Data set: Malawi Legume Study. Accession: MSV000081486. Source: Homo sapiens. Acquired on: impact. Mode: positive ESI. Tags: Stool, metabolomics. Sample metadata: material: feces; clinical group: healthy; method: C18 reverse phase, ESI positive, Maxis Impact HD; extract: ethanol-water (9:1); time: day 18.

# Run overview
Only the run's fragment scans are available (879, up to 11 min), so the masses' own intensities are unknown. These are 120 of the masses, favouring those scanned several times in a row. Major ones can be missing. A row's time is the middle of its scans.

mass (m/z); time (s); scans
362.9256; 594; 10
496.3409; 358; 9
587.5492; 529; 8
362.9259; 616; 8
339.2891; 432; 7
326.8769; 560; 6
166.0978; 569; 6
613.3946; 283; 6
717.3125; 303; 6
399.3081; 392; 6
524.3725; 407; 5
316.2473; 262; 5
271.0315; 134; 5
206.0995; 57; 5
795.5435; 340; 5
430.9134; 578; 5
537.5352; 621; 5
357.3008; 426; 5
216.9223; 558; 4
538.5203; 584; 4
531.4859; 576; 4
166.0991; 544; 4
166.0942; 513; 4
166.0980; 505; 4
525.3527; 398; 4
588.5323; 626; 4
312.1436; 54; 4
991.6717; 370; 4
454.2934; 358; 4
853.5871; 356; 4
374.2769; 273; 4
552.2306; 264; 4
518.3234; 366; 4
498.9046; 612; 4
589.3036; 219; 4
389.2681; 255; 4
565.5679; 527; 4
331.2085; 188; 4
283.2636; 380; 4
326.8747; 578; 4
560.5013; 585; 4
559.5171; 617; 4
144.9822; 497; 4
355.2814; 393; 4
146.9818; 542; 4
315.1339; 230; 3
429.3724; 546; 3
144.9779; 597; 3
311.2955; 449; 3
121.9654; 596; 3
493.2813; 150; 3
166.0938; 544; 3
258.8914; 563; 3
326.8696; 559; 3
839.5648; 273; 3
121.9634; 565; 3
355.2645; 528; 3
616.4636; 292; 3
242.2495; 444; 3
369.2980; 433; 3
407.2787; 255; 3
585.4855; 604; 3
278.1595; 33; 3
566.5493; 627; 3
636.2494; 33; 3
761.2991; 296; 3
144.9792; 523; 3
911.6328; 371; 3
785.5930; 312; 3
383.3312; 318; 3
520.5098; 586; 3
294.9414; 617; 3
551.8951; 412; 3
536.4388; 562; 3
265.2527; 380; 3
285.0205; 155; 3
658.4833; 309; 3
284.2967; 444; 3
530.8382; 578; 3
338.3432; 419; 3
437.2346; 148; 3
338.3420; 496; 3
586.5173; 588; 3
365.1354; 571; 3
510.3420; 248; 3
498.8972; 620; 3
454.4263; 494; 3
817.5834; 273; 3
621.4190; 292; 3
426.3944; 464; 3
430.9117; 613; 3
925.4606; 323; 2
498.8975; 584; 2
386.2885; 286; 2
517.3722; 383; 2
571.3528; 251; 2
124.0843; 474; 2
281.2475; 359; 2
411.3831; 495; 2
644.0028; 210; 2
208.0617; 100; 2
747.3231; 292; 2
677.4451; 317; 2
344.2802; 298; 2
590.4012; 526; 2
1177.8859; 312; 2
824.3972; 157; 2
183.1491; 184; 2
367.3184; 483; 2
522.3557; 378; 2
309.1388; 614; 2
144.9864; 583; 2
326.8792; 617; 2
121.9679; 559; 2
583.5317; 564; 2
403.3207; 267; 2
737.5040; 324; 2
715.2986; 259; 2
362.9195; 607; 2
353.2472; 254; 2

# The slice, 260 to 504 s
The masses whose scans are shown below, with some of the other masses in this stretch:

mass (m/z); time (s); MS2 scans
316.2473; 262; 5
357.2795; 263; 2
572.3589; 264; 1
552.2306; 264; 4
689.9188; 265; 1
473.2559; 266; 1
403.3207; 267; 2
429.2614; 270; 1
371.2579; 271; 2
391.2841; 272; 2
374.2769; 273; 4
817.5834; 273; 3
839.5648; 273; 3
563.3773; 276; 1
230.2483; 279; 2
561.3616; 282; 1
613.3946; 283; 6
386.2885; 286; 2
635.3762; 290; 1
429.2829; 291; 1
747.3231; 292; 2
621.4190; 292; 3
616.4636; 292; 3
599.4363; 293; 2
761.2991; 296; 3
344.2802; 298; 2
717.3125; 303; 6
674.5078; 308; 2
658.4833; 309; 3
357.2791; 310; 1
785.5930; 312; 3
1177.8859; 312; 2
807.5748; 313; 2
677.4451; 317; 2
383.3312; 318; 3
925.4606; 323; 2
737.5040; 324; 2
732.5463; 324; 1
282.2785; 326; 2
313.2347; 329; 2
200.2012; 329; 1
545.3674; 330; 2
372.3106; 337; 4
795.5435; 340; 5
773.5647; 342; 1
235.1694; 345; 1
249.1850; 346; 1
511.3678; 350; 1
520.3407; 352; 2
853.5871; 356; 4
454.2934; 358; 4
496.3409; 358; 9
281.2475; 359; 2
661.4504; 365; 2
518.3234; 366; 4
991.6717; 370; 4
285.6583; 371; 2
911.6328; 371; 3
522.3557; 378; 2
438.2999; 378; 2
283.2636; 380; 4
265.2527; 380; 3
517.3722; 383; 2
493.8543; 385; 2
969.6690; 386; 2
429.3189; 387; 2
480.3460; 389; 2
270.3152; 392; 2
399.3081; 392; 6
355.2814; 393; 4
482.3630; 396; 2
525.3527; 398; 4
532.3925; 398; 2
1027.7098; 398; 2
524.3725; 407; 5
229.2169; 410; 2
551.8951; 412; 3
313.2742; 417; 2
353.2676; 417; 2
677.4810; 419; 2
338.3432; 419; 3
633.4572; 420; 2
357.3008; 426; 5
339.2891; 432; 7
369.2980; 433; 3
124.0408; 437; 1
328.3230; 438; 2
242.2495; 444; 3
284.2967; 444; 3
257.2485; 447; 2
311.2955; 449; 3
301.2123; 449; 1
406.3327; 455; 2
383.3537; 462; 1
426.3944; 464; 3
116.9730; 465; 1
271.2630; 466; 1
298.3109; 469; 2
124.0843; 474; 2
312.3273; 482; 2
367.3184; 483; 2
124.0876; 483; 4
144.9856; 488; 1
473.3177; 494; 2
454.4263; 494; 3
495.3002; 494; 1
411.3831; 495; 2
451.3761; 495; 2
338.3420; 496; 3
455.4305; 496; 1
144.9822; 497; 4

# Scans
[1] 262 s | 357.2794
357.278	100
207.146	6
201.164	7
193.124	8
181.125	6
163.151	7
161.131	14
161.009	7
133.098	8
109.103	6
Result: Ion formula C24H37O2+; adduct and structure open.

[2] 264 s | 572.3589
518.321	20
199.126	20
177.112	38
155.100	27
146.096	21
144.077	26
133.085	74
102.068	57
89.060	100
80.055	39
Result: Tentatively Tyr-CA, CC(CCC(=O)NC(Cc1ccc(O)cc1)C(=O)O)C1CCC2C3C(O)CC4CC(O)CCC4(C)C3CC(O)C12C or a related isomer (C33H49NO7, [M+H]+). This scan alone may not settle the call. Confidence 0.56.
Assigned peaks: 146.096 C10H12N+
Chance of each structure for C33H49NO7 [M+H]+: Tyr-CA, CC(CCC(=O)NC(Cc1ccc(O)cc1)C(=O)O)C1CCC2C3C(O)CC4CC(O)CCC4(C)C3CC(O)C12C (28%); none of these (72%)

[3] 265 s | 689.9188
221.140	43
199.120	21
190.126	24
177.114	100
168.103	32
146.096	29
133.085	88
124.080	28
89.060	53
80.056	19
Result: Fragments with one fitting formula: 89.060 C4H9O2+. Possible markers: 89.060 (polyethylene glycol unit). Formula: undetermined. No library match.

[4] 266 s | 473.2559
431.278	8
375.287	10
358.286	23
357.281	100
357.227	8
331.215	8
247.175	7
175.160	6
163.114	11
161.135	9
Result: Likely formula C24H40O7S ([M+H]+, ion C24H41O7S+). Confidence 0.82. Likely class: Steroids and steroid derivatives.
Assigned peaks: 161.135 C9H21S+; 163.114 C8H19OS+; 247.175 C13H27O2S+; 357.281 C21H41O2S+; 375.287 C24H39O3+

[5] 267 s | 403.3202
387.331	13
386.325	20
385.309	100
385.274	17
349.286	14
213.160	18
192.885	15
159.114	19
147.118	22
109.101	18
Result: Tentative composition C26H43O3+. Much of the strong signal is not assigned to this ion.

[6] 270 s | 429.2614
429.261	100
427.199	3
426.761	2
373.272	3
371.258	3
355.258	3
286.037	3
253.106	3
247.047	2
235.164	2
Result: Tentative composition C24H38NaO5+. This scan alone may not settle the call.

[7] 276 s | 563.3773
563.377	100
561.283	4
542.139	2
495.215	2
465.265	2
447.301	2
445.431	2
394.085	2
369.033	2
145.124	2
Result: Ion formula C27H56NaO10+; adduct and structure open. This ion alone may not settle the call.

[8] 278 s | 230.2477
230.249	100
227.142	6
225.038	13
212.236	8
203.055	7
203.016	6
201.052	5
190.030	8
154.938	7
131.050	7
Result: Tentative composition C14H32NO+.

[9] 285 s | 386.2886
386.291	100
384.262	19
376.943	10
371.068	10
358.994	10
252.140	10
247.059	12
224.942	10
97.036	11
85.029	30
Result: Tentative composition C21H40NO5+. This scan alone may not settle the call.

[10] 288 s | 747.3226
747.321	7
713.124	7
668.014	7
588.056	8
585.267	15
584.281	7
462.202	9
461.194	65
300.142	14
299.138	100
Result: Tentative composition C39H47N4O11+. This scan alone may not settle the call. Confidence 0.72.
Assigned peaks: 462.202 C26H28N3O5+; 747.321 C39H47N4O11+ (precursor)
Chance of each structure for C39H46N4O11 [M+H]+: C=CC1=C(C)C(=Cc2[nH]c(Cc3[nH]c(C=C4NC(=O)C(C)=C4C=C)c(C)c3CCC(=O)OCC3OC(O)C(O)C(O)C3O)c(CCC(=O)O)c2C)NC1=O (25%); C=CC1=C(C)C(=Cc2[nH]c(Cc3[nH]c(C=C4NC(=O)C(C)=C4C=C)c(C)c3CCC(=O)O)c(CCC(=O)OC3OC(CO)C(O)C(O)C3O)c2C)NC1=O (13%); none of these (62%)

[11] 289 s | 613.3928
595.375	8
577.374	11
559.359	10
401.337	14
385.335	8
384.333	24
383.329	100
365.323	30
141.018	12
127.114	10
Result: Tentatively cholestane-3,7,12,25-tetrol-3-glucuronide, CC(CCCC(C)(C)O)C1CCC2C3C(O)CC4CC(OC5OC(C(=O)O)C(O)C(O)C5O)CCC4(C)C3CC(O)C12C or a related isomer (C33H56O10, [M+H]+). Confidence 0.51.
Assigned peaks: 141.018 C6H5O4+; 383.329 C27H43O+; 559.359 C33H51O7+; 577.374 C33H53O8+
Chance of each structure for C33H56O10 [M+H]+: cholestane-3,7,12,25-tetrol-3-glucuronide, CC(CCCC(C)(C)O)C1CCC2C3C(O)CC4CC(OC5OC(C(=O)O)C(O)C(O)C5O)CCC4(C)C3CC(O)C12C (20%); none of these (80%)

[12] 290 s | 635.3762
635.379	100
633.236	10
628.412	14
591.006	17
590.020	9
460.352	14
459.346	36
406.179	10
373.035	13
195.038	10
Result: Tentative composition C33H56NaO10+. This scan alone may not settle the call.

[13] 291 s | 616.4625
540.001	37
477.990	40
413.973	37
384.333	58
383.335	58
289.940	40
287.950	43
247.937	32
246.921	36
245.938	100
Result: Ion formula C30H66NO11+; adduct and structure open. This scan alone may not settle the call. Much of the strong signal is not assigned to this ion.

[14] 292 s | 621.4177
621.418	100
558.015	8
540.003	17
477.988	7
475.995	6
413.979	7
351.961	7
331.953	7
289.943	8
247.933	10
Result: Tentative composition C30H62NaO11+. This ion alone may not settle the call.

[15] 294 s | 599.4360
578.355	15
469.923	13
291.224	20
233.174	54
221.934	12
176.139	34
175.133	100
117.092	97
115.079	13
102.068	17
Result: [M+H]+ of C30H62O11; best candidate, uncertain: PPG (10), CC(O)COC(C)COC(C)COC(C)COC(C)COC(C)COC(C)COC(C)COC(C)COC(C)CO. Confidence 0.51. Likely class: Organooxygen compounds.
Assigned peaks: 117.092 C6H13O2+; 175.133 C9H19O3+; 233.174 C12H25O4+
Chance of each structure for C30H62O11 [M+H]+: PPG (10), CC(O)COC(C)COC(C)COC(C)COC(C)COC(C)COC(C)COC(C)COC(C)COC(C)CO (51%); CC(O)COC(C)COC(C)COC(C)COC(C)COCC(C)OCC(C)OCC(C)OCC(C)OCC(C)O (18%); none of these (31%)

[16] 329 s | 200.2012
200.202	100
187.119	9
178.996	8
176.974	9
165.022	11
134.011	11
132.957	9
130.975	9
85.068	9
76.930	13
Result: Tentative composition C12H26NO+. This scan alone may not settle the call.

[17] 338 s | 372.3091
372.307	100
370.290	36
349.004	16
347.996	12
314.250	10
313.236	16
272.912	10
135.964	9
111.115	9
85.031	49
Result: Mass differences fit C3H9N to 313.236. Formula: undetermined. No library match.

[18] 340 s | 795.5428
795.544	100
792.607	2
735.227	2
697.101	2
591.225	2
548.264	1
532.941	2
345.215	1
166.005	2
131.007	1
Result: Tentative composition C39H80NaO14+. This ion alone may not settle the call.

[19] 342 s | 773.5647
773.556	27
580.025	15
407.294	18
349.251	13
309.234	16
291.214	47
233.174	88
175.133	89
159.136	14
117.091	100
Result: Likely CC(O)COC(C)COC(C)COC(C)COC(C)COC(C)COC(C)COC(C)COC(C)COC(C)COC(C)COC(C)COC(C)CO (C39H80O14, [M+H]+). Confidence 0.73.
Assigned peaks: 117.091 C6H13O2+; 175.133 C9H19O3+; 233.174 C12H25O4+; 349.251 C25H33O+; 407.294 C28H39O2+; 773.556 C39H81O14+ (precursor)
Chance of each structure for C39H80O14 [M+H]+: CC(O)COC(C)COC(C)COC(C)COC(C)COC(C)COC(C)COC(C)COC(C)COC(C)COC(C)COC(C)COC(C)CO (73%); none of these (27%)

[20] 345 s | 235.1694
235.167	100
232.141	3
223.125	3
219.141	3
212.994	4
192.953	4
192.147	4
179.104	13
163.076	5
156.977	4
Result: Tentative composition C15H23O2+.

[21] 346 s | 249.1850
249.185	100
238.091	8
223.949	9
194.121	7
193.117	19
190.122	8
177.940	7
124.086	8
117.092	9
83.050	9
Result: Tentative composition C16H25O2+. This scan alone may not settle the call.

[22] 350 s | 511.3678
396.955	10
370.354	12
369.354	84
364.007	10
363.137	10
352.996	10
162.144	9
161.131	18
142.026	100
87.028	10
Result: Formula: undetermined. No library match.

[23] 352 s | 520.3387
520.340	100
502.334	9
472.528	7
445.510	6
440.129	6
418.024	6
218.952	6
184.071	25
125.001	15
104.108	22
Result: Ion formula C26H51NO7P+; adduct and structure open.

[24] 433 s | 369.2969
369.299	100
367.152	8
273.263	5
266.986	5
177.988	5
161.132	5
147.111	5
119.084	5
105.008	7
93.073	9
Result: Tentative composition C22H41O4+. This scan alone may not settle the call.

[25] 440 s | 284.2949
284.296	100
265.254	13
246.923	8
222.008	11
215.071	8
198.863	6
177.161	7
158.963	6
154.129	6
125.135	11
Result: Tentative composition C18H38NO+.

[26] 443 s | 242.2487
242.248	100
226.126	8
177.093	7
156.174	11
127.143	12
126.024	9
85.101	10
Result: Tentative composition C15H32NO+. This scan alone may not settle the call.

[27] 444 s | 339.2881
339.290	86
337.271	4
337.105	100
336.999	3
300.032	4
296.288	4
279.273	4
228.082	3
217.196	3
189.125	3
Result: Tentative composition C21H39O3+. This scan alone may not settle the call.

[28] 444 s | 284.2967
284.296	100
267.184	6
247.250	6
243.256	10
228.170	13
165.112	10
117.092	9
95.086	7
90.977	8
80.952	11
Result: Tentative composition C18H38NO+. This scan alone may not settle the call.

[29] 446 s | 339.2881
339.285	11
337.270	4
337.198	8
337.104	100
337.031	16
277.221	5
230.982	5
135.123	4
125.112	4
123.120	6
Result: Tentative composition C21H39O3+. This scan alone may not settle the call. Much of the strong signal is not assigned to this ion.

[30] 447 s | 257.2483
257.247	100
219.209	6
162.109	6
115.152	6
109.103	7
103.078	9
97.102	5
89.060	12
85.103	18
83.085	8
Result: Ion formula C16H33O2+; adduct and structure open.

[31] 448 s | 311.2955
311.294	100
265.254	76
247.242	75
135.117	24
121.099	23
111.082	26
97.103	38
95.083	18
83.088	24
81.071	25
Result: Ion formula C20H39O2+; adduct and structure open. This scan alone may not settle the call.

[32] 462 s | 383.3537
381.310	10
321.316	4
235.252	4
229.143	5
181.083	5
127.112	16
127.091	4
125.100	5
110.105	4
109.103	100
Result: Ion formula C24H47O3+; adduct and structure open. This scan alone may not settle the call. Much of the strong signal is not assigned to this ion.

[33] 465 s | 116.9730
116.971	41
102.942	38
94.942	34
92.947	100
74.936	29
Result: Reads as inorganic or metal-containing ion. Confidence 0.80.

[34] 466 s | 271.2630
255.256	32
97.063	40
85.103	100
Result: Tentative composition C17H35O2+.

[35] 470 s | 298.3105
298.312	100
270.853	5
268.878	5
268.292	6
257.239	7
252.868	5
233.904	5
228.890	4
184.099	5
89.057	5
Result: Tentative composition C19H40NO+.

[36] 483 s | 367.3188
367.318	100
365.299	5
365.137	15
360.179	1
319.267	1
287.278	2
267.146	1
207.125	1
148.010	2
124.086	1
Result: Tentative composition C23H43O3+. This scan alone may not settle the call.

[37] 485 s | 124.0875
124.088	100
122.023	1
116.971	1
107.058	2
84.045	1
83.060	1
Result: Tentative composition C6H10N3+.

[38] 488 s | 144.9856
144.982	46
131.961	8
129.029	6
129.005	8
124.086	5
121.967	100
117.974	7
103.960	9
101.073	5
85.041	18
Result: Reads as inorganic or metal-containing ion. Confidence 0.80.

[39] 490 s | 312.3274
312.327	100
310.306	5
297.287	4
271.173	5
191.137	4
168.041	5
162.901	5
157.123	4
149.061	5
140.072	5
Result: Tentative composition C20H42NO+. This scan alone may not settle the call.

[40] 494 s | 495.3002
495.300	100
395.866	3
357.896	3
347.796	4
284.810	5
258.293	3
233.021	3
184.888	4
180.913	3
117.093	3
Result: Ion formula C29H45NaO3P+; adduct and structure open. This ion alone may not settle the call.

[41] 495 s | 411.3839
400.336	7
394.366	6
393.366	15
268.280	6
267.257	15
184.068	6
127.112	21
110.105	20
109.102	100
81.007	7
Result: Tentative composition C26H51O3+. Confidence 0.87.
Assigned peaks: 109.102 C8H13+; 127.112 C8H15O+
Chance of each structure for C26H50O3 [M+H]+: 4-(oxolan-2-yl)butan-2-yl octadecanoate, CCCCCCCCCCCCCCCCCC(=O)OC(C)CCC1CCCO1 (10%); 6-(oxiran-2-yl)hexyl octadecanoate, CCCCCCCCCCCCCCCCCC(=O)OCCCCCCC1CO1 (3%); none of these (87%)

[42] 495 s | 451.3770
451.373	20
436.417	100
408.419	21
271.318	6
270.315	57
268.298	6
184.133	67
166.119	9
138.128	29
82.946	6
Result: Ion formula C26H52NaO4+; adduct and structure open. This ion alone may not settle the call. Much of the strong signal is not assigned to this ion.

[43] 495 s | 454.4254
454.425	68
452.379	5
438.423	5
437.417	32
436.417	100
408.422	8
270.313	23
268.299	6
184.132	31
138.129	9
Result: Tentatively 10-(octadecylamino)-10-oxodecanoic acid, CCCCCCCCCCCCCCCCCCNC(=O)CCCCCCCCC(=O)O or a related isomer (C28H55NO3, [M+H]+). Confidence 0.66.
Assigned peaks: 138.129 C9H16N+; 184.132 C10H18NO2+; 268.299 C18H38N+; 408.422 C27H54NO+; 436.417 C28H54NO2+; 454.425 C28H56NO3+ (precursor)

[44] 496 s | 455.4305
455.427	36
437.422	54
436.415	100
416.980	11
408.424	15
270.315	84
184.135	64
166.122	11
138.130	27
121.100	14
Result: Tentative composition C28H56NO3+. The selected precursor is its M+1 isotope peak. Confidence 0.84.

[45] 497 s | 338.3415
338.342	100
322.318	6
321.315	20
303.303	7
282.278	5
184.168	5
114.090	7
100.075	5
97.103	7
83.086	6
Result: Probably FA 22:1 amide, C22H43NO, as [M+H]+. Confidence 0.88.
Assigned peaks: 83.086 C6H11+; 100.075 C5H10NO+; 282.278 C18H36NO+; 303.303 C22H39+; 321.315 C22H41O+; 338.342 C22H44NO+ (precursor)

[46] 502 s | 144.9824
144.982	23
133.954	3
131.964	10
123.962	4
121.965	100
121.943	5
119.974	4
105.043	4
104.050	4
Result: Reads as inorganic or metal-containing ion. Confidence 0.80.

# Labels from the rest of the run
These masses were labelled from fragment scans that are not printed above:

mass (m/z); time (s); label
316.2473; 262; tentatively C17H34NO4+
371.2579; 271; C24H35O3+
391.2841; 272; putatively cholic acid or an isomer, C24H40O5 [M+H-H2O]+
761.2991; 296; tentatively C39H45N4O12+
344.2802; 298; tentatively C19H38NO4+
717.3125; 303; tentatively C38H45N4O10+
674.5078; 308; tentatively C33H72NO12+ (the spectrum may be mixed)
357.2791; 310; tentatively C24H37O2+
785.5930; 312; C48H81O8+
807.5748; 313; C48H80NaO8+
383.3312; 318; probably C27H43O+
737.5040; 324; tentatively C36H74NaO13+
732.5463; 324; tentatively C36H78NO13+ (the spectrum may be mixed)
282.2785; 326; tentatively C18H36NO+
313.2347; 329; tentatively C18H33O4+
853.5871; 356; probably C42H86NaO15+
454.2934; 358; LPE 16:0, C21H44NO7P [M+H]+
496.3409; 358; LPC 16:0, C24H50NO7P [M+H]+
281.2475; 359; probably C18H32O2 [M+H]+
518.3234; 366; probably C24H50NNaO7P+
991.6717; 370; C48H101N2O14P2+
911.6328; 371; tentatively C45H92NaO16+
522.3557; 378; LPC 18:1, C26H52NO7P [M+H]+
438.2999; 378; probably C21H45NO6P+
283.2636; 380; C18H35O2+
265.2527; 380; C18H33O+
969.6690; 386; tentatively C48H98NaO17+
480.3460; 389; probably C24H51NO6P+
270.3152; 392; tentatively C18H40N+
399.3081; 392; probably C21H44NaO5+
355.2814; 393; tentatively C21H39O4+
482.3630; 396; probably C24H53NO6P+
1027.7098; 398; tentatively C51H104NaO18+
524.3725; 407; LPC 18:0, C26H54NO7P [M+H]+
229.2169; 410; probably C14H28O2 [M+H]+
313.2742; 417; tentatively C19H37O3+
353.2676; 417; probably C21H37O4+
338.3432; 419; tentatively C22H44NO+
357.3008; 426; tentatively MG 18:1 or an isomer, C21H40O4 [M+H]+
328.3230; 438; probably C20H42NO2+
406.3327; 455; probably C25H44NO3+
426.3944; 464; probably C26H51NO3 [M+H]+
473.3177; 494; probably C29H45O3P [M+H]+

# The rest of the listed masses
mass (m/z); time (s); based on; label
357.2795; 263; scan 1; probably C24H37O2+
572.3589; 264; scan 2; tentatively Tyr-CA or an isomer, C33H49NO7 [M+H]+
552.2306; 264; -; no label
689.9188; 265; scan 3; no label
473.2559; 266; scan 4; probably C24H40O7S [M+H]+
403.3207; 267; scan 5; tentatively C26H43O3+ (the spectrum may be mixed)
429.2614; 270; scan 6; tentatively C24H38NaO5+
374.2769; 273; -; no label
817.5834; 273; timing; probably [2M+H]+ of the molecule that gives 391.2841 (putatively cholic acid or an isomer)
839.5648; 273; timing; probably [2M+Na]+ of the molecule that gives 391.2841 (putatively cholic acid or an isomer)
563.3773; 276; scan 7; probably C27H56NaO10+
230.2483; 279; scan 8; tentatively C14H32NO+
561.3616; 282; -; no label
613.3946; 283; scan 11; tentatively cholestane-3,7,12,25-tetrol-3-glucuronide or an isomer, C33H56O10 [M+H]+
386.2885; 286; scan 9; tentatively C21H40NO5+
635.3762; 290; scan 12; tentatively C33H56NaO10+
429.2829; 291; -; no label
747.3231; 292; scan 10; tentatively C39H47N4O11+
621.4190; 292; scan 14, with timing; probably [M+Na]+ of the molecule that gives 599.4363 (tentatively PPG (10)), usually a lab contaminant
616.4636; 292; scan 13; probably C30H66NO11+ (the spectrum may be mixed)
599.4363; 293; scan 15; tentatively PPG (10), C30H62O11 [M+H]+, usually a lab contaminant
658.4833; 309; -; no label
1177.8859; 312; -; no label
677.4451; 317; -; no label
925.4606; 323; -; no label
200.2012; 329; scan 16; tentatively C12H26NO+
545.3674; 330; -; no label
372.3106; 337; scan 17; no label
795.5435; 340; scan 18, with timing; probably [M+Na]+ of the molecule that gives 773.5647 (C39H80O14), usually a lab contaminant
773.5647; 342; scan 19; likely CC(O)COC(C)COC(C)COC(C)COC(C)COC(C)COC(C)COC(C)COC(C)COC(C)COC(C)COC(C)COC(C)CO, C39H80O14 [M+H]+, usually a lab contaminant
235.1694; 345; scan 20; tentatively C15H23O2+
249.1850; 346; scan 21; tentatively C16H25O2+
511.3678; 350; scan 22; no label
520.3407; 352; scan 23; probably C26H51NO7P+
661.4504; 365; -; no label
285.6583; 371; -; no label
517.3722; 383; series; likely an ethoxylated polymer, one of a series 44.026 Da apart in neutral mass
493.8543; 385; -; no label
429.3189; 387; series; likely an ethoxylated polymer, one of a series 44.026 Da apart in neutral mass
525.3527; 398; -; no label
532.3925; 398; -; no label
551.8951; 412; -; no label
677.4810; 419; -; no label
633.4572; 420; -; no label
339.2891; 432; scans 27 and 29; tentatively C21H39O3+
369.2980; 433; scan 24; tentatively C22H41O4+
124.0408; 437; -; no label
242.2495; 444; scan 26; tentatively C15H32NO+
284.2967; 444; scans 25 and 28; tentatively C18H38NO+
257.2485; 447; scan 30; probably C16H33O2+
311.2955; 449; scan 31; probably C20H39O2+
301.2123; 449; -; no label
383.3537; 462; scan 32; probably C24H47O3+ (the spectrum may be mixed)
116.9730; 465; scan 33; probably an inorganic or metal-containing ion
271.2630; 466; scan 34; tentatively C17H35O2+
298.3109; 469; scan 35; tentatively C19H40NO+
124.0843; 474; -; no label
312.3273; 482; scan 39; tentatively C20H42NO+
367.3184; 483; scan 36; tentatively C23H43O3+
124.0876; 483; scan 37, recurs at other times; tentatively C6H10N3+ (perhaps background, or a peak's tail)
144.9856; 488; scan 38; probably an inorganic or metal-containing ion
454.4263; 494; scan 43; tentatively 10-(octadecylamino)-10-oxodecanoic acid or an isomer, C28H55NO3 [M+H]+, usually a lab contaminant
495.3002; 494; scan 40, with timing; probably [M+Na]+ of the molecule that gives 473.3177 (C29H45O3P)
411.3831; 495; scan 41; tentatively C26H51O3+
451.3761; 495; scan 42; probably C26H52NaO4+ (the spectrum may be mixed)
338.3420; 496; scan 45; likely FA 22:1 amide, C22H43NO [M+H]+, usually a lab contaminant
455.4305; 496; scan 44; perhaps an isotope peak of C28H56NO3+
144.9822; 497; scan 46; probably an inorganic or metal-containing ion

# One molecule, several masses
- At 272 s, 3 masses probably come from one molecule, putatively cholic acid or an isomer (C24H40O5): 391.2841 [M+H-H2O]+, 817.5834 [2M+H]+ and 839.5648 [2M+Na]+.
- At 293 s, 2 masses probably come from one molecule, tentatively PPG (10) (C30H62O11), usually a lab contaminant: 599.4363 [M+H]+ and 621.4190 [M+Na]+.
- At 342 s, 2 masses probably come from one molecule, likely CC(O)COC(C)COC(C)COC(C)COC(C)COC(C)COC(C)COC(C)COC(C)COC(C)COC(C)COC(C)COC(C)CO (C39H80O14), usually a lab contaminant: 773.5647 [M+H]+ and 795.5435 [M+Na]+.
- At 494 s, 2 masses probably come from one molecule, C29H45O3P: 473.3177 [M+H]+ and 495.3002 [M+Na]+.